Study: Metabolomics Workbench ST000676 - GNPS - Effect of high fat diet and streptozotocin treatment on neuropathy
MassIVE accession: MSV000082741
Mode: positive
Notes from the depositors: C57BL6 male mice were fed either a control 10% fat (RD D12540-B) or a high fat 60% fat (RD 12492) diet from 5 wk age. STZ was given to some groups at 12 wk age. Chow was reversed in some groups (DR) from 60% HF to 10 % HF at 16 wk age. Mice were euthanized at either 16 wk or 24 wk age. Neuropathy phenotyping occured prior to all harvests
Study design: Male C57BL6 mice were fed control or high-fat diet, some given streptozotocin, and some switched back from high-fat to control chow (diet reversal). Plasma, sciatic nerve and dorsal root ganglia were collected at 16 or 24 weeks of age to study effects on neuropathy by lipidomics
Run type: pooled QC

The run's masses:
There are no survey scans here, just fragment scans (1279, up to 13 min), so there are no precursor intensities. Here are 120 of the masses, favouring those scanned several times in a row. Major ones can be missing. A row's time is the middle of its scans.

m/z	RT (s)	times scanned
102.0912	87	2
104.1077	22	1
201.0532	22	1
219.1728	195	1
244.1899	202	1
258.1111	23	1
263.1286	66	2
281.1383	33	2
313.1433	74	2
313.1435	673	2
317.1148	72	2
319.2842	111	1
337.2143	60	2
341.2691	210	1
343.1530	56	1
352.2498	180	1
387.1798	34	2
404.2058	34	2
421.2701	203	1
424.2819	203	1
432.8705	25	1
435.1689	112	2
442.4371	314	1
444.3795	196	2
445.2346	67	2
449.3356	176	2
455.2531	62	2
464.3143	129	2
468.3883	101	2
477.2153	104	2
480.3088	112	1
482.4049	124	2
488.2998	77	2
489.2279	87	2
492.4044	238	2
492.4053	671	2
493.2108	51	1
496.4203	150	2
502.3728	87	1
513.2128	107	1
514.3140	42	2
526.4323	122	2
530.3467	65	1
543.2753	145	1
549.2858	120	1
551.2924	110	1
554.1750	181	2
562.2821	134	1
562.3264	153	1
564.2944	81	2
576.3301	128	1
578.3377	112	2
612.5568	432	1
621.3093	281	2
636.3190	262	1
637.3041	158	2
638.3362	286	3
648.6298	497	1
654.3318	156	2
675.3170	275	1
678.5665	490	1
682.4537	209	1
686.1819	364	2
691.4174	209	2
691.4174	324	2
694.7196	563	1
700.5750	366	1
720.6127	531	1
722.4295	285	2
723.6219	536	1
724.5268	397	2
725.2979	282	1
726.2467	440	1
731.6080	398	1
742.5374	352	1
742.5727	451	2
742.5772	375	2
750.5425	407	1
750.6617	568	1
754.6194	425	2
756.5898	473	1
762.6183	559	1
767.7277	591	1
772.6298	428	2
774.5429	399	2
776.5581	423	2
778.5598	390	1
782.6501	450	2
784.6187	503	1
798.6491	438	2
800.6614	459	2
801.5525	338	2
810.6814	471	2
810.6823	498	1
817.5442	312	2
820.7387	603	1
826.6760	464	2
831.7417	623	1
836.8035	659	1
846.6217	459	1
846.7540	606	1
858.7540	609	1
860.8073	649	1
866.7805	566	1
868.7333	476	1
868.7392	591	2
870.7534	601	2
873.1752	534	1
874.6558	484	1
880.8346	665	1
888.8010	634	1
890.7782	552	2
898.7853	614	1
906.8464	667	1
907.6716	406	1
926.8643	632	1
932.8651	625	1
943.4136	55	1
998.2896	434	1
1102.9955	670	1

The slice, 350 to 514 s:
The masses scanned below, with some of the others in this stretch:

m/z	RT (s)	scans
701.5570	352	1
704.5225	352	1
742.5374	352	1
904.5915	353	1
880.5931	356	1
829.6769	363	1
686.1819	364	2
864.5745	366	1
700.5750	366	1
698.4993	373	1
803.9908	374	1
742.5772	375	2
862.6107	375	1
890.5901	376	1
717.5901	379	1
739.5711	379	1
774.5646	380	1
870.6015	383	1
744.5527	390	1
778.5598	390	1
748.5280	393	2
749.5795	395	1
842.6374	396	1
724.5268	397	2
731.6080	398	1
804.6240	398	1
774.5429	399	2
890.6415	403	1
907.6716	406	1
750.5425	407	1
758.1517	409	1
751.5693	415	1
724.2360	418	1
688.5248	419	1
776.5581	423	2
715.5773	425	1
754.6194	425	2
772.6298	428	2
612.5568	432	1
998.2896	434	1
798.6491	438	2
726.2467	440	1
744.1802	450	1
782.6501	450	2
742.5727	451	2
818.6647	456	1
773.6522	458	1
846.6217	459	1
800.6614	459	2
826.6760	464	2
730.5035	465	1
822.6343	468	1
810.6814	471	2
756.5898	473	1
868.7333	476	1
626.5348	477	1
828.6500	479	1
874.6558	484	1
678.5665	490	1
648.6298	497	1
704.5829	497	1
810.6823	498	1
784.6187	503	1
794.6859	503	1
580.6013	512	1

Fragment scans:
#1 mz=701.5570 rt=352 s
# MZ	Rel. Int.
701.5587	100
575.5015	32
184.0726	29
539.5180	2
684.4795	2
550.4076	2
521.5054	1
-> SM 34:2;O2, C39H77N2O6P, [M+H]+; sphingomyelin by its class-specific fragments.
Peak formulas, by exact mass: m/z 184.0726 C5H15NO4P+; m/z 539.5180 C38H67O+; m/z 701.5587 precursor

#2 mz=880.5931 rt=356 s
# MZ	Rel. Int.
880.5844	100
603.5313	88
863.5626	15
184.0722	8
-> [M+NH4]+ of PI 36:2, C45H83O13P (rule-based lipid annotation).
Peak formulas, by exact mass: m/z 603.5313 C39H71O4+; m/z 863.5626 C45H84O13P+ (NH3 lost); m/z 880.5844 precursor

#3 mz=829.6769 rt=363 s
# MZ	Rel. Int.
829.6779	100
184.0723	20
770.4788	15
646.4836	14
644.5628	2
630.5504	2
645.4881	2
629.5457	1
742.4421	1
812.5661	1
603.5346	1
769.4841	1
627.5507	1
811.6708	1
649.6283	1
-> Best ion formula, uncertain: C47H94N2O7P+. This scan alone may not settle the call.

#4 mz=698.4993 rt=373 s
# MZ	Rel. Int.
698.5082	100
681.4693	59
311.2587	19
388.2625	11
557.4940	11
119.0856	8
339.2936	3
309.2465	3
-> Precursor loses NH3 to 681.4693. Fragments with one fitting formula: 119.0856 C9H11+.

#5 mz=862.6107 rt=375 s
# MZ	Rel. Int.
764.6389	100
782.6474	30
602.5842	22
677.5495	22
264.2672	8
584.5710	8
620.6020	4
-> Lipid SHexCer 40:2;O2 (C46H87NO11S, [M+H]+); chains and positions are not fixed. (p = 0.98).
Peak formulas, by exact mass: m/z 264.2672 C18H34N+; m/z 602.5842 C40H76NO2+; m/z 764.6389 C46H86NO7+ (H2O4S lost); m/z 782.6474 C46H88NO8+ (SO3 lost)

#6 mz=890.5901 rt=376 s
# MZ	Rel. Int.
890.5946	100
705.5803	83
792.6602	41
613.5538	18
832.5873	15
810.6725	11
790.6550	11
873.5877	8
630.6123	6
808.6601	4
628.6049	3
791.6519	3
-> phosphatidylserine; PS 44:7; C50H84NO10P; [M+H]+.
Peak formulas, by exact mass: m/z 613.5538 C41H73O3+; m/z 890.5946 precursor

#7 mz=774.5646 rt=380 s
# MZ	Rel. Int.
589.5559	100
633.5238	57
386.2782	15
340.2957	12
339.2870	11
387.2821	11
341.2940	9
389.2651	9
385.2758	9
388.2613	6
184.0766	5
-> Ion C42H81NO9P+, likely [M+H]+ of C42H80NO9P; structure open. (p = 0.95). Class: Glycerophospholipids.
Peak formulas, by exact mass: m/z 339.2870 C21H39O3+; m/z 589.5559 C39H73O3+

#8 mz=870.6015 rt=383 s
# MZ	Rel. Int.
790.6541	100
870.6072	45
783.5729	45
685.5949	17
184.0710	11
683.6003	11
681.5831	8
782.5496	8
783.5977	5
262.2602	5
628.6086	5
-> Best ion formula, uncertain: C49H86NNaO8P+. Another ion of the same compound would help confirm this.

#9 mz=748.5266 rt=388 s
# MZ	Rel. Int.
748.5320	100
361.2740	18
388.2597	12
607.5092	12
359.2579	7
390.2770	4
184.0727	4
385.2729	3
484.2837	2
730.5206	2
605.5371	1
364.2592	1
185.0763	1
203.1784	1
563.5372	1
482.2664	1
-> Formula only (level 4): ion C43H75NO7P+; adduct uncertain.
Peak formulas, by exact mass: m/z 184.0727 C5H15NO4P+; m/z 203.1784 C15H23+; m/z 359.2579 C23H35O3+; m/z 361.2740 C23H37O3+; m/z 364.2592 C18H39NO4P+; m/z 385.2729 C25H37O3+; m/z 388.2597 C20H39NO4P+; m/z 482.2664 C25H41NO6P+; m/z 484.2837 C25H43NO6P+; m/z 563.5372 C37H71O3+; m/z 607.5092 C41H67O3+; m/z 748.5320 precursor

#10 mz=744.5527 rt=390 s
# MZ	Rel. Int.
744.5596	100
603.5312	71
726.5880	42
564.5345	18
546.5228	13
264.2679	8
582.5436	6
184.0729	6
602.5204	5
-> Precursor ion composition C41H79NO8P+; no structure assigned.
Peak formulas, by exact mass: m/z 184.0729 C5H15NO4P+; m/z 264.2679 C18H34N+; m/z 546.5228 C36H68NO2+; m/z 564.5345 C36H70NO3+; m/z 582.5436 C36H72NO4+; m/z 603.5312 C39H71O4+; m/z 744.5596 precursor

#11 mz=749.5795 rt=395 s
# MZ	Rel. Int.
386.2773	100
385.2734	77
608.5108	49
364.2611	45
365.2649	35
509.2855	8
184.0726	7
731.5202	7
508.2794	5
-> Ranked ion formulas (unconfirmed): C40H82N2O8P+ 0.42.

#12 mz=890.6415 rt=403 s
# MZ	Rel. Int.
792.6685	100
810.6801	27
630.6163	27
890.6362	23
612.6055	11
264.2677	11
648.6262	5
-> Ion formula C48H92NO11S+; adduct and structure open. (p = 1.00). Class: Sphingolipids.
Peak formulas, by exact mass: m/z 264.2677 C18H34N+; m/z 612.6055 C42H78NO+; m/z 630.6163 C42H80NO2+; m/z 648.6262 C42H82NO3+; m/z 792.6685 C48H90NO7+ (H2O4S lost); m/z 810.6801 C48H92NO8+ (SO3 lost); m/z 890.6362 precursor

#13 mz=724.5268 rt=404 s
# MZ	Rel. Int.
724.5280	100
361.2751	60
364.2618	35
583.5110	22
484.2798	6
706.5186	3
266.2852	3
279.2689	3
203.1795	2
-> A weak lead: PE O-36:5, C41H74NO7P, [M+H]+. (p = 0.59).
Peak formulas, by exact mass: m/z 203.1795 C15H23+; m/z 266.2852 C18H36N+; m/z 279.2689 C19H35O+; m/z 484.2798 C25H43NO6P+; m/z 706.5186 C41H73NO6P+ (H2O lost); m/z 724.5280 precursor

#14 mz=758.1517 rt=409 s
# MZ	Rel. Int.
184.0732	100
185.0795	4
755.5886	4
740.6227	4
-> Ranked ion formulas (unconfirmed): C41H28NO14+ 0.22.

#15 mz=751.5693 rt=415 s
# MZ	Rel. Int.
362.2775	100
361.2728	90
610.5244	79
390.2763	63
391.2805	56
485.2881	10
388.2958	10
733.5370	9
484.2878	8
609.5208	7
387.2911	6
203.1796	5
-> Best ion formula, uncertain: C42H80NaO9+. Another ion of the same compound would help confirm this. (p = 0.86).
Peak formulas, by exact mass: m/z 203.1796 C15H23+; m/z 361.2728 C23H37O3+; m/z 390.2763 C24H38O4+•; m/z 391.2805 C22H40NaO4+

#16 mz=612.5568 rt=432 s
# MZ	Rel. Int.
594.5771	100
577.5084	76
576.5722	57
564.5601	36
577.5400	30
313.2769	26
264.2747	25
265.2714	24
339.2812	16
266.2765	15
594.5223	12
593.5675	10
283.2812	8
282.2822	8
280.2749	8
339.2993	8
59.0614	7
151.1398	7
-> Best ion formula, uncertain: C37H74NO5+.

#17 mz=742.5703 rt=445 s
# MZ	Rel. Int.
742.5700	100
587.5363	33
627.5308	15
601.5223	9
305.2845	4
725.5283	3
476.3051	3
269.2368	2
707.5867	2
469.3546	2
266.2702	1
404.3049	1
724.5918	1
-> Best ion formula, uncertain: C42H81NO7P+. This scan alone may not settle the call. (p = 0.77).
Peak formulas, by exact mass: m/z 305.2845 C21H37O+; m/z 587.5363 C39H71O3+; m/z 627.5308 C41H71O4+; m/z 742.5700 precursor

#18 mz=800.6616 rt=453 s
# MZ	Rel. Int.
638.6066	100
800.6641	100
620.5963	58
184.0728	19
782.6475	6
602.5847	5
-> Likely the lipid HexCer 40:1;O3 (C46H89NO9, [M+H]+). (p = 0.88).
Peak formulas, by exact mass: m/z 602.5847 C40H76NO2+; m/z 620.5963 C40H78NO3+; m/z 638.6066 C40H80NO4+; m/z 782.6475 C46H88NO8+ (H2O lost); m/z 800.6641 precursor

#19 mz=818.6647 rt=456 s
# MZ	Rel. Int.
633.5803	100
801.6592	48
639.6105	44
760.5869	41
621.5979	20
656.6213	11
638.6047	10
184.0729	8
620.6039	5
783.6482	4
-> Ion C46H93NO8P+, likely [M+H]+ of C46H92NO8P; structure open. (p = 0.82). Class: Glycerophospholipids. This scan alone may not settle the call.
Peak formulas, by exact mass: m/z 184.0729 C5H15NO4P+; m/z 621.5979 C44H77O+; m/z 633.5803 C41H77O4+; m/z 638.6047 C40H80NO4+; m/z 760.5869 C42H83NO8P+ (C4H10 lost)

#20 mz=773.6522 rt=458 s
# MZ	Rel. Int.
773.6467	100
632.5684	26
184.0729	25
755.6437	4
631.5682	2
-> Ion formula C44H90N2O6P+; adduct and structure open. (p = 0.97). Class: Sphingolipids.
Peak formulas, by exact mass: m/z 184.0729 C5H15NO4P+; m/z 755.6437 C44H88N2O5P+ (H2O lost); m/z 773.6467 precursor

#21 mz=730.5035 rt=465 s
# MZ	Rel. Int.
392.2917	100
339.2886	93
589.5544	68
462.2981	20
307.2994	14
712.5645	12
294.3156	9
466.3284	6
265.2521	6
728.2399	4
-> Best ion formula, uncertain: C39H73NO9P+. (p = 0.73).
Peak formulas, by exact mass: m/z 265.2521 C18H33O+; m/z 294.3156 C20H40N+; m/z 307.2994 C21H39O+; m/z 339.2886 C21H39O3+; m/z 392.2917 C20H43NO4P+; m/z 462.2981 C23H45NO6P+; m/z 466.3284 C23H49NO6P+

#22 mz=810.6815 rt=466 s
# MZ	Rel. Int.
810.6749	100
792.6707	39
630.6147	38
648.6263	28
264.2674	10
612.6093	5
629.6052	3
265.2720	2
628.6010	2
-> A weak lead: HexCer 42:2;O2, C48H91NO8, [M+H]+. (p = 0.54).
Peak formulas, by exact mass: m/z 264.2674 C18H34N+; m/z 612.6093 C42H78NO+; m/z 628.6010 C42H78NO2+; m/z 629.6052 C39H81O5+; m/z 630.6147 C42H80NO2+; m/z 648.6263 C42H82NO3+; m/z 792.6707 C48H90NO7+ (H2O lost); m/z 810.6749 precursor

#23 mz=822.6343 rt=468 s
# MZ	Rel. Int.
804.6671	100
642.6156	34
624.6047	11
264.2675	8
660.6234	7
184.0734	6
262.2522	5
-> Best ion formula, uncertain: C46H90NNaO7P+. Another ion of the same compound would help confirm this.

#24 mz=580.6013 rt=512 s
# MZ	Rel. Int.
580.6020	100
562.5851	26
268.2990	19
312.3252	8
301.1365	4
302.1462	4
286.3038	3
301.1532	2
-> Best ion formula, uncertain: C38H78NO2+. This scan alone may not settle the call.

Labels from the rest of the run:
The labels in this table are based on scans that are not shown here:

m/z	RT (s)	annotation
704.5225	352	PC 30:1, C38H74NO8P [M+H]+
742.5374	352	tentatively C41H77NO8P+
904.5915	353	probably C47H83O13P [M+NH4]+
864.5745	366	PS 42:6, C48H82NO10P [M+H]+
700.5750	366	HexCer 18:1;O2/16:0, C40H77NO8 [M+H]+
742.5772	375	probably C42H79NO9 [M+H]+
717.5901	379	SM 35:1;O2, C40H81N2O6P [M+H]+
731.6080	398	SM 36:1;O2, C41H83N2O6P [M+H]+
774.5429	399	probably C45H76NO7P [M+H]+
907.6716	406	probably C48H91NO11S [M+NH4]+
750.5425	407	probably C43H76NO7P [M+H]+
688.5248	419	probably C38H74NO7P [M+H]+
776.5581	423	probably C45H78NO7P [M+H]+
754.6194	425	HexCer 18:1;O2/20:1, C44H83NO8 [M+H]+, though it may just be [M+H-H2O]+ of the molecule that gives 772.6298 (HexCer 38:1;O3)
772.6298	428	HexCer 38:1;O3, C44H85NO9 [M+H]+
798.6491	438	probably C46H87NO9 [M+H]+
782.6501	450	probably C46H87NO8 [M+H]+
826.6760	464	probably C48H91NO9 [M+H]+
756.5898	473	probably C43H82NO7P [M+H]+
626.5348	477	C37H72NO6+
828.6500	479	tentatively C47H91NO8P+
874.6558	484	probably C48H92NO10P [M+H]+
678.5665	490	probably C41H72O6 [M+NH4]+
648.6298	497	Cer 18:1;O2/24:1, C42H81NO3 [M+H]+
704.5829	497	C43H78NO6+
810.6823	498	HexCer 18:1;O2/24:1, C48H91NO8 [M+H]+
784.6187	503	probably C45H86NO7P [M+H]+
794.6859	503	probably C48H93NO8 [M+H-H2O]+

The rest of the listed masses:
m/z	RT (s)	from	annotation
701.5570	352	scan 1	SM 34:2;O2, C39H77N2O6P [M+H]+
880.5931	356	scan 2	PI 36:2, C45H83O13P [M+NH4]+
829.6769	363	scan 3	tentatively C47H94N2O7P+
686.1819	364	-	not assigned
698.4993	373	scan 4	not assigned
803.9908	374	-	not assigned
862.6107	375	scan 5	SHexCer 40:2;O2, C46H87NO11S [M+H]+
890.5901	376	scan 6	PS 44:7, C50H84NO10P [M+H]+
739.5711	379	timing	probably [M+Na]+ of the molecule that gives 717.5901 (SM 35:1;O2)
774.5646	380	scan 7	probably C42H80NO9P [M+H]+
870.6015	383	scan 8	tentatively C49H86NNaO8P+
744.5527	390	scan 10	C41H79NO8P+
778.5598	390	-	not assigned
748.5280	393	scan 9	C43H75NO7P+
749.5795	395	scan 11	not assigned
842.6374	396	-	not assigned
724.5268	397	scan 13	tentatively PE O-36:5, C41H74NO7P [M+H]+
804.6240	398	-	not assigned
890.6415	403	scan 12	C48H92NO11S+
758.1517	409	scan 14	not assigned
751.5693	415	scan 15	tentatively C42H80NaO9+
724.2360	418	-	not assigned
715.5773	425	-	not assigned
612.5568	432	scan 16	tentatively C37H74NO5+
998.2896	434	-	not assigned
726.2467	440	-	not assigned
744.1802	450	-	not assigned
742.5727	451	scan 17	tentatively C42H81NO7P+
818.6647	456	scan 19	probably C46H92NO8P [M+H]+
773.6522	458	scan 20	C44H90N2O6P+
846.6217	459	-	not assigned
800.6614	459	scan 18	likely HexCer 40:1;O3, C46H89NO9 [M+H]+
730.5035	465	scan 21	tentatively C39H73NO9P+
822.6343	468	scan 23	tentatively C46H90NNaO7P+
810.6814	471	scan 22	tentatively HexCer 42:2;O2, C48H91NO8 [M+H]+
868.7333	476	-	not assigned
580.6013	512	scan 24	tentatively C38H78NO2+

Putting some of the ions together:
- At 379 s, 2 masses probably come from one molecule, SM 35:1;O2 (C40H81N2O6P): 717.5901 [M+H]+ and 739.5711 [M+Na]+.